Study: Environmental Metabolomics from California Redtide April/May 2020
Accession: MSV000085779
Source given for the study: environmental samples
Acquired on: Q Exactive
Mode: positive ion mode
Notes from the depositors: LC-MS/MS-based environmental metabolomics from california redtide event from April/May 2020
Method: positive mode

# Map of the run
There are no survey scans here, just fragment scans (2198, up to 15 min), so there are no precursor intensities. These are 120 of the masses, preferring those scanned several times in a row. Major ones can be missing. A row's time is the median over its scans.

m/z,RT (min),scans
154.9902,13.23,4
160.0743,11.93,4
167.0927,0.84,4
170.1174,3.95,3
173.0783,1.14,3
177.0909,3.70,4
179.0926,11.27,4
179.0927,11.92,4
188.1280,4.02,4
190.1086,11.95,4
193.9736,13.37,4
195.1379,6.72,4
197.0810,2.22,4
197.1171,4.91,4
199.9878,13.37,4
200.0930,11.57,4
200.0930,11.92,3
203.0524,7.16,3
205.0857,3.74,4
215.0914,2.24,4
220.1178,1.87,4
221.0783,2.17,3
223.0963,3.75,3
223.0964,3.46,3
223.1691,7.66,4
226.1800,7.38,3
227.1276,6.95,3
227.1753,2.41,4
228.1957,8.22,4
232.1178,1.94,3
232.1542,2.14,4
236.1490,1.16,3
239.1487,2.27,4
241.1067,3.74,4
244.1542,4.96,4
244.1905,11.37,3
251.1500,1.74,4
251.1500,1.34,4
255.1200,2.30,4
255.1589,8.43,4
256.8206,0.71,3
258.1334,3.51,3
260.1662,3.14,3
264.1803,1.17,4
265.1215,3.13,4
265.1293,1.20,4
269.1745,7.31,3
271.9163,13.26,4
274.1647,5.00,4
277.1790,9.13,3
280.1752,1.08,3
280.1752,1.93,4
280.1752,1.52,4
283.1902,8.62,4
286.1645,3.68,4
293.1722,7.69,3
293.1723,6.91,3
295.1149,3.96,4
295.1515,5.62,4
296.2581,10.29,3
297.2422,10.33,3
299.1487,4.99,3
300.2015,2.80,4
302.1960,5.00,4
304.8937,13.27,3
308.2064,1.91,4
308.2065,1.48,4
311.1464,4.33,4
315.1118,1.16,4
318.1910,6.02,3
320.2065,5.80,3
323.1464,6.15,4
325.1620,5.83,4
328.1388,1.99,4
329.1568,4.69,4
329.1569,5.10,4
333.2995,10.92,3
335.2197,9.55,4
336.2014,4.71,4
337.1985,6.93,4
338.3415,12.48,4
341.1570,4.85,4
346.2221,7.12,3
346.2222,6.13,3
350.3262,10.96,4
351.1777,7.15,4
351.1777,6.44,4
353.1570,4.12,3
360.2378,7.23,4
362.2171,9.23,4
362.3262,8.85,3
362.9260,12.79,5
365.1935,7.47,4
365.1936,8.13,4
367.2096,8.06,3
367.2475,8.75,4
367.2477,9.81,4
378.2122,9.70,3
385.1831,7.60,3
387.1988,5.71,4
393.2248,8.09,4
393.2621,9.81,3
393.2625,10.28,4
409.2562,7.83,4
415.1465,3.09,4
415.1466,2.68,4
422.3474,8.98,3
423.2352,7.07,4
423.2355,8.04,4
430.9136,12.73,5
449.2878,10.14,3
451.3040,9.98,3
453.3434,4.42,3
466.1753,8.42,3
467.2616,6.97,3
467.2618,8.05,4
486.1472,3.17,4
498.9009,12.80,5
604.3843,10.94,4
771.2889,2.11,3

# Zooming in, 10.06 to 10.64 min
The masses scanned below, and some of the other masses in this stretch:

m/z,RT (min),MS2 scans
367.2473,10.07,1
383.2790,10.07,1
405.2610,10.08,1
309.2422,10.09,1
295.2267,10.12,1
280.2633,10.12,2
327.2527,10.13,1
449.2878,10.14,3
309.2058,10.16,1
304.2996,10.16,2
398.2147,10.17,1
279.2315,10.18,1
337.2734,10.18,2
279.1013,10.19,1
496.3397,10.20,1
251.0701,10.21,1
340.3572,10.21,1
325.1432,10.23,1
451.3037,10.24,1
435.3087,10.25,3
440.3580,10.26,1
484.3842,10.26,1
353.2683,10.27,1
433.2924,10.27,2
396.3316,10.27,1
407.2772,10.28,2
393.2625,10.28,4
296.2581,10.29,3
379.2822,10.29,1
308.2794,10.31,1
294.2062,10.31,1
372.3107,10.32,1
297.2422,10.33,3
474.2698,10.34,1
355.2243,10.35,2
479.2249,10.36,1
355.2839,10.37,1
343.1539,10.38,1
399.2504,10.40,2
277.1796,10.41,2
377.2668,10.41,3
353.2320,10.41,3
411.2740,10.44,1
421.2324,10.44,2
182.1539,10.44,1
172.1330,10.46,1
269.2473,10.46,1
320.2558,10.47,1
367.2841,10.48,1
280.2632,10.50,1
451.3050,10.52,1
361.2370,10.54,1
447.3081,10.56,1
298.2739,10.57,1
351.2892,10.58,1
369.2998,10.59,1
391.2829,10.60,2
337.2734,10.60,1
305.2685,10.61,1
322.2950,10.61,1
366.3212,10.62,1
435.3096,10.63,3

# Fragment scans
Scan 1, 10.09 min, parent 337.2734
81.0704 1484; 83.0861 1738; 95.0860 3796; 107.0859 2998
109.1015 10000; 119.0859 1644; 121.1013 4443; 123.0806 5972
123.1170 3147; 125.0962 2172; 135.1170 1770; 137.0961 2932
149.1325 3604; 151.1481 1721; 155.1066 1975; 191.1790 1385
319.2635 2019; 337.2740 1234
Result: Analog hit: MG 16:1 | [M+H-H2O]+ | delta +26.0157 | +C2H2. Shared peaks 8, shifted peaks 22. That gives C21H37O3+. The link is tentative.
Peak formulas, by exact mass: 337.2740: precursor; 155.1066: C9H15O2+ (C12H22O lost); 151.1481: C11H19+ (C10H18O3 lost); 149.1325: C11H17+ (C10H20O3 lost); 135.1170: C10H15+; 125.0962: C8H13O+; 123.1170: C9H15+; 119.0859: C9H11+; 109.1015: C8H13+; 107.0859: C8H11+; 95.0860: C7H11+; 83.0861: C6H11+; 81.0704: C6H9+

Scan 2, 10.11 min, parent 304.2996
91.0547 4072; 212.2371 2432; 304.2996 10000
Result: [M]+ of C21H38N: Benzododecinium, CCCCCCCCCCCC[N+](C)(C)Cc1ccccc1, or an isomer much like it. Estimated probability 0.97.
Peak formulas, by exact mass: 304.2996: precursor; 212.2371: C14H30N+ (C7H8 lost); 91.0547: C7H7+

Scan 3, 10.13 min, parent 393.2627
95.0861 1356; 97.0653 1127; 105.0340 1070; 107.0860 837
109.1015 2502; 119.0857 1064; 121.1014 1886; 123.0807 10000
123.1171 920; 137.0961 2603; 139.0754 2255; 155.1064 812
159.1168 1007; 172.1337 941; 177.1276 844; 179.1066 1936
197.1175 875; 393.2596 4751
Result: Level 4: C23H37O5+.
Peak formulas, by exact mass: 197.1175: C11H17O3+ (C12H20O2 lost); 179.1066: C11H15O2+; 177.1276: C12H17O+; 159.1168: C12H15+; 155.1064: C9H15O2+; 139.0754: C8H11O2+; 123.1171: C9H15+; 119.0857: C9H11+; 109.1015: C8H13+; 107.0860: C8H11+; 105.0340: C7H5O+; 97.0653: C6H9O+; 95.0861: C7H11+

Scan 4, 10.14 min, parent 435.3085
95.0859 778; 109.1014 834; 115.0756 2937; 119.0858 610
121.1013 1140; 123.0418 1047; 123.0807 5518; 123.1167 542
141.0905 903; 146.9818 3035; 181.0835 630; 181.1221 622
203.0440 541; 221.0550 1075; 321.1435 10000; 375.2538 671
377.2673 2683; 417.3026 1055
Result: By mass alone: 123.1167 C9H15+, 119.0858 C9H11+, 115.0756 C6H11O2+, 109.1014 C8H13+, 95.0859 C7H11+. Formula: undetermined. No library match.

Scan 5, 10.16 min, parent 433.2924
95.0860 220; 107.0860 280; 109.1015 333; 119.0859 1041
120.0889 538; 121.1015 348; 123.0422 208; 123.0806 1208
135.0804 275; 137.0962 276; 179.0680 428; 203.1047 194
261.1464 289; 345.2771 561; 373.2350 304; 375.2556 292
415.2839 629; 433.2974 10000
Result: Losses from the precursor: H2O to 415.2839. By mass alone: 135.0804 C9H11O+, 119.0859 C9H11+, 109.1015 C8H13+, 107.0860 C8H11+, 95.0860 C7H11+. Ranked ion formulas (unconfirmed): C24H42NaO5+ 0.27. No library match.

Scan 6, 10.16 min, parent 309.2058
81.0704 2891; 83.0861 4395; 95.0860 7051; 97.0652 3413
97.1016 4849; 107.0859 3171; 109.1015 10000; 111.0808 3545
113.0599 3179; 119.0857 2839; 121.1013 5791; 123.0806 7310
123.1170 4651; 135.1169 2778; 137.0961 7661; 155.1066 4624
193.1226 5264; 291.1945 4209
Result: Composition C18H29O4+; not identified further. Estimated probability 0.98.
Peak formulas, by exact mass: 193.1226: C12H17O2+ (C6H12O2 lost); 155.1066: C9H15O2+ (C9H14O2 lost); 135.1169: C10H15+ (C8H14O4 lost); 123.1170: C9H15+ (C9H14O4 lost); 119.0857: C9H11+ (C9H18O4 lost); 113.0599: C6H9O2+ (C12H20O2 lost); 111.0808: C7H11O+ (C11H18O3 lost); 109.1015: C8H13+; 107.0859: C8H11+; 97.1016: C7H13+; 97.0652: C6H9O+; 95.0860: C7H11+; 83.0861: C6H11+; 81.0704: C6H9+

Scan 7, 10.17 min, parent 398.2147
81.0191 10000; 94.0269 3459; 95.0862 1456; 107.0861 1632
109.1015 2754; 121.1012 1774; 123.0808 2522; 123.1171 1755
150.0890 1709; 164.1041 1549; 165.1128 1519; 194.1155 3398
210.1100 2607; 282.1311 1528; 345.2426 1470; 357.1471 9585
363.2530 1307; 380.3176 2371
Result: By mass alone: 165.1128 C7H17O4+, 123.1171 C9H15+, 109.1015 C8H13+, 107.0861 C8H11+, 95.0862 C7H11+. Formula: undetermined. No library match.

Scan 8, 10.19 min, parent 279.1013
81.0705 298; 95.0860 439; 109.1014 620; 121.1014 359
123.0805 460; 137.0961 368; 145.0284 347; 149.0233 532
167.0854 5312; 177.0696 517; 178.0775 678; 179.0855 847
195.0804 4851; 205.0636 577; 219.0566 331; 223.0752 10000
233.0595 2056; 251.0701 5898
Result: Ion C18H15O3+, likely [M+H]+ of C18H14O3; structure open. Estimated probability 0.83.
Candidates, with the chance of each: 2-ethoxy-3-phenylnaphthalene-1,4-dione, CCOC1=C(c2ccccc2)C(=O)c2ccccc2C1=O as [M+H]+: 0.49; 2-ethoxy-6-phenylnaphthalene-1,4-dione, CCOC1=CC(=O)c2cc(-c3ccccc3)ccc2C1=O as [M+H]+: 0.07; ethyl 2-[3-(2-hydroxyphenyl)prop-2-enoyl]benzoate, CCOC(=O)c1ccccc1C(=O)C=Cc1ccccc1O as [M+H-H2O]+: 0.04; CCOC1=C(c2ccccc2)C(=O)C(=O)c2ccccc21 as [M+H]+ (in silico): 0.03; other: 0.37
Peak formulas, by exact mass: 251.0701: C16H11O3+ (C2H4 lost); 233.0595: C16H9O2+ (C2H6O lost); 223.0752: C15H11O2+ (C3H4O lost); 195.0804: C14H11O+ (C4H4O2 lost); 179.0855: C14H11+ (C4H4O3 lost); 177.0696: C14H9+ (C4H6O3 lost); 167.0854: C13H11+ (C5H4O3 lost); 149.0233: C8H5O3+ (C10H10 lost)

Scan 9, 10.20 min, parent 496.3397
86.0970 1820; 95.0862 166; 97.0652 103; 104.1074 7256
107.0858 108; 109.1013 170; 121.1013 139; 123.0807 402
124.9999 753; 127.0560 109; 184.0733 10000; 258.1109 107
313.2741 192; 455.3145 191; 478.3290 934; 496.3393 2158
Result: lysophosphatidylcholine; LPC 16:0; C24H50NO7P; [M+H]+.
Peak formulas, by exact mass: 496.3393: precursor; 478.3290: C24H49NO6P+ (H2O lost); 184.0733: C5H15NO4P+; 124.9999: C2H6O4P+; 104.1074: C5H14NO+; 86.0970: C5H12N+

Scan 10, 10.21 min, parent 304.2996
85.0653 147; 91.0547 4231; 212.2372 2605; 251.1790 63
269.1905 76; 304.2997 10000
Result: Composition C21H38N+; not identified further. Estimated probability 1.00. Class: Benzene and substituted derivatives.
Peak formulas, by exact mass: 304.2997: precursor; 212.2372: C14H30N+ (C7H8 lost); 91.0547: C7H7+

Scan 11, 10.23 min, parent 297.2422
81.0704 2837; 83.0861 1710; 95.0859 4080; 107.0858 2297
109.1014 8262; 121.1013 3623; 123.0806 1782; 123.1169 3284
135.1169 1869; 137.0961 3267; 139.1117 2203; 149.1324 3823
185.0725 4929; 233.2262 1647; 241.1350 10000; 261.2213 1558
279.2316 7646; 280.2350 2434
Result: Composition C18H33O3+; not identified further. Estimated probability 1.00.
Peak formulas, by exact mass: 279.2316: C18H31O2+ (H2O lost); 261.2213: C18H29O+ (2 H2O lost); 233.2262: C17H29+ (CH2O2 + H2O lost); 149.1324: C11H17+ (C7H16O3 lost); 139.1117: C9H15O+ (C9H18O2 lost); 135.1169: C10H15+ (C8H18O3 lost); 123.1169: C9H15+ (C9H18O3 lost); 109.1014: C8H13+ (C10H20O3 lost); 107.0858: C8H11+ (C10H22O3 lost); 95.0859: C7H11+; 83.0861: C6H11+; 81.0704: C6H9+

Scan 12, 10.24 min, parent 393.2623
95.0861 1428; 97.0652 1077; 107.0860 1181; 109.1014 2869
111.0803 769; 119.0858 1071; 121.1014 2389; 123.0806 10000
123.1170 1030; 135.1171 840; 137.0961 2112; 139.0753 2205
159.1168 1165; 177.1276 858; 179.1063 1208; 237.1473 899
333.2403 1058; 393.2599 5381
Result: Ranked ion formulas (unconfirmed): C23H37O5+ 0.86. Assuming C23H37O5+: fragments: 179.1063 C11H15O2+, 177.1276 C12H17O+, 159.1168 C12H15+, 139.0753 C8H11O2+, 135.1171 C10H15+, 123.1170 C9H15+, 119.0858 C9H11+, 111.0803 C7H11O+, 109.1014 C8H13+, 107.0860 C8H11+, 97.0652 C6H9O+, 95.0861 C7H11+. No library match.

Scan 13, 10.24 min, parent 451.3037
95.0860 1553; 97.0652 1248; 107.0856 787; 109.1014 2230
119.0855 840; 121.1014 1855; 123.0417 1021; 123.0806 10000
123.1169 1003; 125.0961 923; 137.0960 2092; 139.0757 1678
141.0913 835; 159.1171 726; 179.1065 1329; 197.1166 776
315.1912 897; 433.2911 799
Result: Ion formula probably C26H43O6+. Estimated probability 0.61.
Peak formulas, by exact mass: 179.1065: C11H15O2+; 159.1171: C12H15+; 141.0913: C8H13O2+; 139.0757: C8H11O2+; 125.0961: C8H13O+; 123.1169: C9H15+; 119.0855: C9H11+; 109.1014: C8H13+; 107.0856: C8H11+; 97.0652: C6H9O+; 95.0860: C7H11+

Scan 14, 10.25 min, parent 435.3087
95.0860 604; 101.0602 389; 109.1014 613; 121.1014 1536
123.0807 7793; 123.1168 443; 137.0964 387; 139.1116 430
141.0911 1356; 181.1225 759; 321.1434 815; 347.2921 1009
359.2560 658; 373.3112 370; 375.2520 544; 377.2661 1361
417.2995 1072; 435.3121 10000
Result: Ion formula probably C26H43O5+. Estimated probability 0.65.
Peak formulas, by exact mass: 435.3121: precursor; 373.3112: C25H41O2+ (CH2O3 lost); 181.1225: C11H17O2+; 141.0911: C8H13O2+; 139.1116: C9H15O+; 123.1168: C9H15+; 109.1014: C8H13+; 101.0602: C5H9O2+; 95.0860: C7H11+

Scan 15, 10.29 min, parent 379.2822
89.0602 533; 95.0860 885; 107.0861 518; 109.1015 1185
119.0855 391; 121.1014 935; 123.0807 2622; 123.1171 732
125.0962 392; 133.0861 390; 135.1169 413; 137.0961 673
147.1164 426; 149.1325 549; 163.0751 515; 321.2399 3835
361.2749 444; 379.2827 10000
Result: By mass alone: 149.1325 C11H17+, 135.1169 C10H15+, 133.0861 C6H13O3+, 125.0962 C8H13O+, 123.1171 C9H15+, 119.0855 C9H11+, 109.1015 C8H13+, 107.0861 C8H11+, 95.0860 C7H11+, 89.0602 C4H9O2+. Formula: undetermined. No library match.

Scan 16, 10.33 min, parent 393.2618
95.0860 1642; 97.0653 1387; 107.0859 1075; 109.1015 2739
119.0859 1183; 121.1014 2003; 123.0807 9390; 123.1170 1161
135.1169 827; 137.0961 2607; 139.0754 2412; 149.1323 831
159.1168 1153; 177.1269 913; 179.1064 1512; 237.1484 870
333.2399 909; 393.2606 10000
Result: By mass alone: 159.1168 C12H15+, 149.1323 C11H17+, 135.1169 C10H15+, 123.1170 C9H15+, 119.0859 C9H11+, 109.1015 C8H13+, 107.0859 C8H11+, 97.0653 C6H9O+, 95.0860 C7H11+. Formula: undetermined. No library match. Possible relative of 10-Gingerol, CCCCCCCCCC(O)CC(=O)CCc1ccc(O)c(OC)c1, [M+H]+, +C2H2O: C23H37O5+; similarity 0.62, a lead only.

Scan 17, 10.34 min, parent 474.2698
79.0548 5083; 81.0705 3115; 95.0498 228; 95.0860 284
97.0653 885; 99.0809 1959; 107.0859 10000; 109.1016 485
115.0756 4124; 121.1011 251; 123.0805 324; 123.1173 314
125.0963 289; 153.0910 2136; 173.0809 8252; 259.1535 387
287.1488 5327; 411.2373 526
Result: Ion formula probably C23H40NO9+. This spectrum alone may not be enough to confirm it. Estimated probability 0.62.
Peak formulas, by exact mass: 287.1488: C14H23O6+ (C9H17NO3 lost); 173.0809: C8H13O4+; 153.0910: C9H13O2+; 115.0756: C6H11O2+; 109.1016: C8H13+; 107.0859: C8H11+; 99.0809: C6H11O+; 97.0653: C6H9O+; 81.0705: C6H9+; 79.0548: C6H7+

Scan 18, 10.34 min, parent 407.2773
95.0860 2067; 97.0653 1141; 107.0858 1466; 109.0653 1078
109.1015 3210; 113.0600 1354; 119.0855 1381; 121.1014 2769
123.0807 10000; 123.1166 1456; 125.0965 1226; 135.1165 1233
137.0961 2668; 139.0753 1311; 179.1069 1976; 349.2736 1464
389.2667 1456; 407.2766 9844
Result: Ion formula probably C22H40NaO5+. Another ion of the same compound would help confirm this. Estimated probability 0.64.
Peak formulas, by exact mass: 407.2766: precursor; 389.2667: C22H38NaO4+ (H2O lost); 349.2736: C22H37O3+; 179.1069: C11H15O2+; 139.0753: C8H11O2+; 135.1165: C10H15+; 125.0965: C8H13O+; 123.1166: C9H15+; 119.0855: C9H11+; 113.0600: C6H9O2+; 109.1015: C8H13+; 109.0653: C7H9O+; 107.0858: C8H11+; 97.0653: C6H9O+; 95.0860: C7H11+

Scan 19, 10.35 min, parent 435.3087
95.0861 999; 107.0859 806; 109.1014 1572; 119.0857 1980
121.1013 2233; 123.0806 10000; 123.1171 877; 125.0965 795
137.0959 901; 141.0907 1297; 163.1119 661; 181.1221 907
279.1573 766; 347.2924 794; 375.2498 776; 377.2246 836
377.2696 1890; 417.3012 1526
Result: By mass alone: 163.1119 C11H15O+, 125.0965 C8H13O+, 123.1171 C9H15+, 119.0857 C9H11+, 109.1014 C8H13+, 107.0859 C8H11+, 95.0861 C7H11+. Ranked ion formulas (unconfirmed): C24H44NaO5+ 0.41. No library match.

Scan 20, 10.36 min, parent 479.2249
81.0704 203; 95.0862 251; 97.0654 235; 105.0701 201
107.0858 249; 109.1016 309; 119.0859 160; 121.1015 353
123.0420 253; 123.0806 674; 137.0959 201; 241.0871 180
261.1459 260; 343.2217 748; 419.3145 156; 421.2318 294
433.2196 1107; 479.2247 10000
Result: Losses from the precursor: CH2O2 to 433.2196. By mass alone: 119.0859 C9H11+, 109.1016 C8H13+, 107.0858 C8H11+, 105.0701 C8H9+, 97.0654 C6H9O+, 81.0704 C6H9+. Formula: undetermined. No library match.

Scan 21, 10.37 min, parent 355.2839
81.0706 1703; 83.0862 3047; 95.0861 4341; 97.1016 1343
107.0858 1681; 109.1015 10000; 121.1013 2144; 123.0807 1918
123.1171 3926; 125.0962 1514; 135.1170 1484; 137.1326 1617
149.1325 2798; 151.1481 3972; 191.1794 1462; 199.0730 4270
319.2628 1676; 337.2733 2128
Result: Ion C21H39O4+, likely [M+H]+ of C21H38O4; structure open. Estimated probability 0.80.
Candidates for C21H38O4 [M+H]+, with the chance of each: CCC=CC(CC)CC(C)CC1(CC)CC(CC)C(CC(=O)O)OO1: 0.10; other: 0.90
Peak formulas, by exact mass: 319.2628: C21H35O2+ (2 H2O lost); 191.1794: C14H23+ (C7H16O4 lost); 151.1481: C11H19+; 149.1325: C11H17+; 137.1326: C10H17+; 135.1170: C10H15+; 125.0962: C8H13O+; 123.1171: C9H15+; 109.1015: C8H13+; 107.0858: C8H11+; 97.1016: C7H13+; 95.0861: C7H11+; 83.0862: C6H11+; 81.0706: C6H9+

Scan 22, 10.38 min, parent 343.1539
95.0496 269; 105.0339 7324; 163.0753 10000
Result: [M+H]+ of C20H22O5; best candidate, uncertain: Di(propylene glycol) dibenzoate, CC(COCC(C)OC(=O)c1ccccc1)OC(=O)c1ccccc1. Estimated probability 0.52.
Candidates for C20H22O5 [M+H]+, with the chance of each: Di(propylene glycol) dibenzoate, CC(COCC(C)OC(=O)c1ccccc1)OC(=O)c1ccccc1: 0.52; 2-(2-benzoyloxypropoxy)propyl benzoate, CC(COC(=O)c1ccccc1)OCC(C)OC(=O)c1ccccc1: 0.22; 3-(3-benzoyloxypropoxy)propyl benzoate, O=C(OCCCOCCCOC(=O)c1ccccc1)c1ccccc1: 0.12; 2-(1-benzoyloxypropan-2-yloxy)propyl benzoate, CC(COC(=O)c1ccccc1)OC(C)COC(=O)c1ccccc1: 0.06; other: 0.08
Peak formulas, by exact mass: 163.0753: C10H11O2+ (C10H12O3 lost); 105.0339: C7H5O+

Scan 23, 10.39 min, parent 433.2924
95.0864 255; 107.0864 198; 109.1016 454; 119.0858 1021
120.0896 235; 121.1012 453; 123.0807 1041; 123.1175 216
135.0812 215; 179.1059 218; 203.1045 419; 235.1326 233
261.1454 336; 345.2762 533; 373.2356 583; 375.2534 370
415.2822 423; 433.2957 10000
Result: Ion C24H42NaO5+, likely [M+Na]+ of C24H42O5; structure open. Another ion of the same compound would help confirm this. Estimated probability 0.75.
Peak formulas, by exact mass: 433.2957: precursor; 415.2822: C24H40NaO4+ (H2O lost); 373.2356: C21H34NaO4+ (C3H8O lost); 345.2762: C21H38NaO2+ (C3H4O3 lost); 235.1326: C14H19O3+; 203.1045: C11H16NaO2+; 135.0812: C9H11O+; 123.1175: C9H15+; 119.0858: C9H11+; 109.1016: C8H13+; 107.0864: C8H11+; 95.0864: C7H11+

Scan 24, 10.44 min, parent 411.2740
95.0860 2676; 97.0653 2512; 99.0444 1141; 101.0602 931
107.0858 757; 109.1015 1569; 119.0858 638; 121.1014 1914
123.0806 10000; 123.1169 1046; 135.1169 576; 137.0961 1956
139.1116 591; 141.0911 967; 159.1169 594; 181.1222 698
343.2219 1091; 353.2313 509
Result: Ion formula probably C23H39O6+. Estimated probability 0.61.
Peak formulas, by exact mass: 181.1222: C11H17O2+; 159.1169: C12H15+; 141.0911: C8H13O2+; 139.1116: C9H15O+; 135.1169: C10H15+; 123.1169: C9H15+; 119.0858: C9H11+; 109.1015: C8H13+; 107.0858: C8H11+; 101.0602: C5H9O2+; 99.0444: C5H7O2+; 97.0653: C6H9O+; 95.0860: C7H11+

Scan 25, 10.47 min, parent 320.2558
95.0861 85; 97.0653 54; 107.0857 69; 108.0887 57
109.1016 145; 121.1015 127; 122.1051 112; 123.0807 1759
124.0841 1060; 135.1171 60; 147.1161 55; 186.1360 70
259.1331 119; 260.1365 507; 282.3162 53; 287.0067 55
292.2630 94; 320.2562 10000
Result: By mass alone: 109.1016 C8H13+. Formula: undetermined. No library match.

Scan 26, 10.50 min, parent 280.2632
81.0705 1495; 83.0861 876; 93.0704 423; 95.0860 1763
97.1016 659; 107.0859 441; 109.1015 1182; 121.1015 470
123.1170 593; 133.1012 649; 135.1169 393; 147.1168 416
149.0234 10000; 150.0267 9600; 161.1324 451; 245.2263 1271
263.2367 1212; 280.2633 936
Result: Ion formula probably C18H34NO+. Much of the strong signal is not assigned to this ion.

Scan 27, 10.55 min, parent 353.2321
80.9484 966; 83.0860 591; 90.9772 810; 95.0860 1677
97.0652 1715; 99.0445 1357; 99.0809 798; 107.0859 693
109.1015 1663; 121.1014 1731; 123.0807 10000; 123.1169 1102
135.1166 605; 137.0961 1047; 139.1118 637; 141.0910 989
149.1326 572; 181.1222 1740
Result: Ion C20H33O5+, likely [M+H]+ of C20H32O5; structure open. Estimated probability 0.73.
Peak formulas, by exact mass: 181.1222: C11H17O2+ (C9H16O3 lost); 149.1326: C11H17+; 141.0910: C8H13O2+; 139.1118: C9H15O+; 135.1166: C10H15+; 123.1169: C9H15+; 109.1015: C8H13+; 107.0859: C8H11+; 99.0809: C6H11O+; 99.0445: C5H7O2+; 97.0652: C6H9O+; 95.0860: C7H11+; 83.0860: C6H11+

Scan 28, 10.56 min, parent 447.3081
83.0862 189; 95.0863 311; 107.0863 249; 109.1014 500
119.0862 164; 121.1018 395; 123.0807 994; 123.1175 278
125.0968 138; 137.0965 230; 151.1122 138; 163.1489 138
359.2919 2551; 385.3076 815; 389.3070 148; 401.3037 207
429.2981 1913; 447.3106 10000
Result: Ion C25H44NaO5+, likely [M+Na]+ of C25H44O5; structure open. Another ion of the same compound would help confirm this. Estimated probability 0.83.
Peak formulas, by exact mass: 447.3106: precursor; 429.2981: C25H42NaO4+ (H2O lost); 401.3037: C24H42NaO3+ (CH2O2 lost); 389.3070: C25H41O3+; 385.3076: C24H42NaO2+ (CH2O3 lost); 359.2919: C22H40NaO2+ (C3H4O3 lost); 163.1489: C12H19+; 151.1122: C10H15O+; 125.0968: C8H13O+; 123.1175: C9H15+; 119.0862: C9H11+; 109.1014: C8H13+; 107.0863: C8H11+; 95.0863: C7H11+; 83.0862: C6H11+

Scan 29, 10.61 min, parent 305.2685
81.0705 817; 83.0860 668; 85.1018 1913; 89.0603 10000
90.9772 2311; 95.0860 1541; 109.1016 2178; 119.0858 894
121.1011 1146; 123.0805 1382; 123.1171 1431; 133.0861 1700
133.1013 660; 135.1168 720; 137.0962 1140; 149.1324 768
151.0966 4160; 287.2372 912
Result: Tentatively 2-[2-(2-undecoxyethoxy)ethoxy]ethanol, CCCCCCCCCCCOCCOCCOCCO or a related isomer (C17H36O4, [M+H]+). Estimated probability 0.64.
Peak formulas, by exact mass: 151.0966: C6H15O4+ (C11H22 lost); 149.1324: C11H17+; 135.1168: C10H15+; 133.1013: C10H13+; 123.1171: C9H15+; 119.0858: C9H11+; 109.1016: C8H13+; 95.0860: C7H11+; 85.1018: C6H13+; 83.0860: C6H11+; 81.0705: C6H9+

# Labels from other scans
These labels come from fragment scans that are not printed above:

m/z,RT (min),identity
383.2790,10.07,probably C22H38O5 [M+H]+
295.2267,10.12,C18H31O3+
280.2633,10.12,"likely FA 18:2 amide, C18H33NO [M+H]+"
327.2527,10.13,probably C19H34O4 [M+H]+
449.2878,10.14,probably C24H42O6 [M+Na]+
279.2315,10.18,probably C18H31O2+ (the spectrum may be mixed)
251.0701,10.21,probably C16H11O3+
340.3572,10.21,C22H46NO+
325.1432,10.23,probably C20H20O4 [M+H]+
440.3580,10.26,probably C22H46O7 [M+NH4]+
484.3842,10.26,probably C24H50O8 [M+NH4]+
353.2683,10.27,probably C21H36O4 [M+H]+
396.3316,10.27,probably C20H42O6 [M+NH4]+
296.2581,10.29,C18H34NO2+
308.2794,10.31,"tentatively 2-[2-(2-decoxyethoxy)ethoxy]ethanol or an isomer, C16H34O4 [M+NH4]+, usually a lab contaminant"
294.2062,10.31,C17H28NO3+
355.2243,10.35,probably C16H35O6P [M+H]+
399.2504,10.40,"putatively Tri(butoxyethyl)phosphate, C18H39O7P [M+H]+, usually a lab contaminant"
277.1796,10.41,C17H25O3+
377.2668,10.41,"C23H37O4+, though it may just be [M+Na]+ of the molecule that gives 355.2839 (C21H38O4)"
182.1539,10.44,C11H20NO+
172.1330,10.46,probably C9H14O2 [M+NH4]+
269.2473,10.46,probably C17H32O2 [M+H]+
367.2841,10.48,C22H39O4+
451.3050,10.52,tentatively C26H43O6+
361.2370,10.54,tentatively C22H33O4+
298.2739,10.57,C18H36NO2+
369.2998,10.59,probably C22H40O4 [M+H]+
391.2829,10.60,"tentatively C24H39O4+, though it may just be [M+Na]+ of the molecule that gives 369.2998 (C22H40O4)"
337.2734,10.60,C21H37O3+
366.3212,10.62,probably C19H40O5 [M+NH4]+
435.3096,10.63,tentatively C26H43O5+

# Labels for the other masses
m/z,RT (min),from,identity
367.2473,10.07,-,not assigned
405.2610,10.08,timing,probably [M+Na]+ of the molecule that gives 383.2790 (C22H38O5)
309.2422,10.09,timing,probably [M+H-H2O]+ of the molecule that gives 327.2527 (C19H34O4)
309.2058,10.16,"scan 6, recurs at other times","C18H29O4+ (perhaps background, or a peak's tail)"
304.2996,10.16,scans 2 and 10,"Benzododecinium or an isomer, C21H38N [M]+, usually a lab contaminant"
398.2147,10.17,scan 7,not assigned
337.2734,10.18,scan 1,C21H37O3+
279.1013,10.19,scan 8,probably C18H14O3 [M+H]+
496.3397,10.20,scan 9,"LPC 16:0, C24H50NO7P [M+H]+"
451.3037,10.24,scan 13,tentatively C26H43O6+
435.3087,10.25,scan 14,tentatively C26H43O5+
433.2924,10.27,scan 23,probably C24H42O5 [M+Na]+
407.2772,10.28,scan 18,tentatively C22H40NaO5+
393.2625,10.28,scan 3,C23H37O5+
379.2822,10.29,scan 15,not assigned
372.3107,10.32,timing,probably [M+NH4]+ of the molecule that gives 355.2839 (C21H38O4)
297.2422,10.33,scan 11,C18H33O3+
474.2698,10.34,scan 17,tentatively C23H40NO9+
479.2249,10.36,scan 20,not assigned
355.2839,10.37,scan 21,probably C21H38O4 [M+H]+
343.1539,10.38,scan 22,"tentatively Di(propylene glycol) dibenzoate, C20H22O5 [M+H]+, usually a lab contaminant"
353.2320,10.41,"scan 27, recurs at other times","probably C20H32O5 [M+H]+ (perhaps background, or a peak's tail)"
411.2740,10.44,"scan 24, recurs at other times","tentatively C23H39O6+ (perhaps background, or a peak's tail)"
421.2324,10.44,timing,"probably [M+Na]+ of the molecule that gives 399.2504 (putatively Tri(butoxyethyl)phosphate), usually a lab contaminant"
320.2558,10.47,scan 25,not assigned
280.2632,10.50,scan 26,tentatively C18H34NO+ (the spectrum may be mixed)
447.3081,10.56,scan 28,probably C25H44O5 [M+Na]+
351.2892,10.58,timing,probably [M+H-H2O]+ of the molecule that gives 369.2998 (C22H40O4)
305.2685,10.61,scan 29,"tentatively 2-[2-(2-undecoxyethoxy)ethoxy]ethanol or an isomer, C17H36O4 [M+H]+, usually a lab contaminant"
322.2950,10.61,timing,"probably [M+NH4]+ of the molecule that gives 305.2685 (tentatively 2-[2-(2-undecoxyethoxy)ethoxy]ethanol or an isomer), usually a lab contaminant"

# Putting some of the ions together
- At 10.07 min, 2 masses probably come from one molecule, C22H38O5: 383.2790 [M+H]+ and 405.2610 [M+Na]+.
- At 10.13 min, 2 masses probably come from one molecule, C19H34O4: 327.2527 [M+H]+ and 309.2422 [M+H-H2O]+.
- At 10.37 min, 2 masses probably come from one molecule, C21H38O4: 355.2839 [M+H]+ and 372.3107 [M+NH4]+.
- At 10.40 min, 2 masses probably come from one molecule, putatively Tri(butoxyethyl)phosphate (C18H39O7P), usually a lab contaminant: 399.2504 [M+H]+ and 421.2324 [M+Na]+.
- At 10.59 min, 2 masses probably come from one molecule, C22H40O4: 369.2998 [M+H]+ and 351.2892 [M+H-H2O]+.
- At 10.61 min, 2 masses probably come from one molecule, tentatively 2-[2-(2-undecoxyethoxy)ethoxy]ethanol or an isomer (C17H36O4), usually a lab contaminant: 305.2685 [M+H]+ and 322.2950 [M+NH4]+.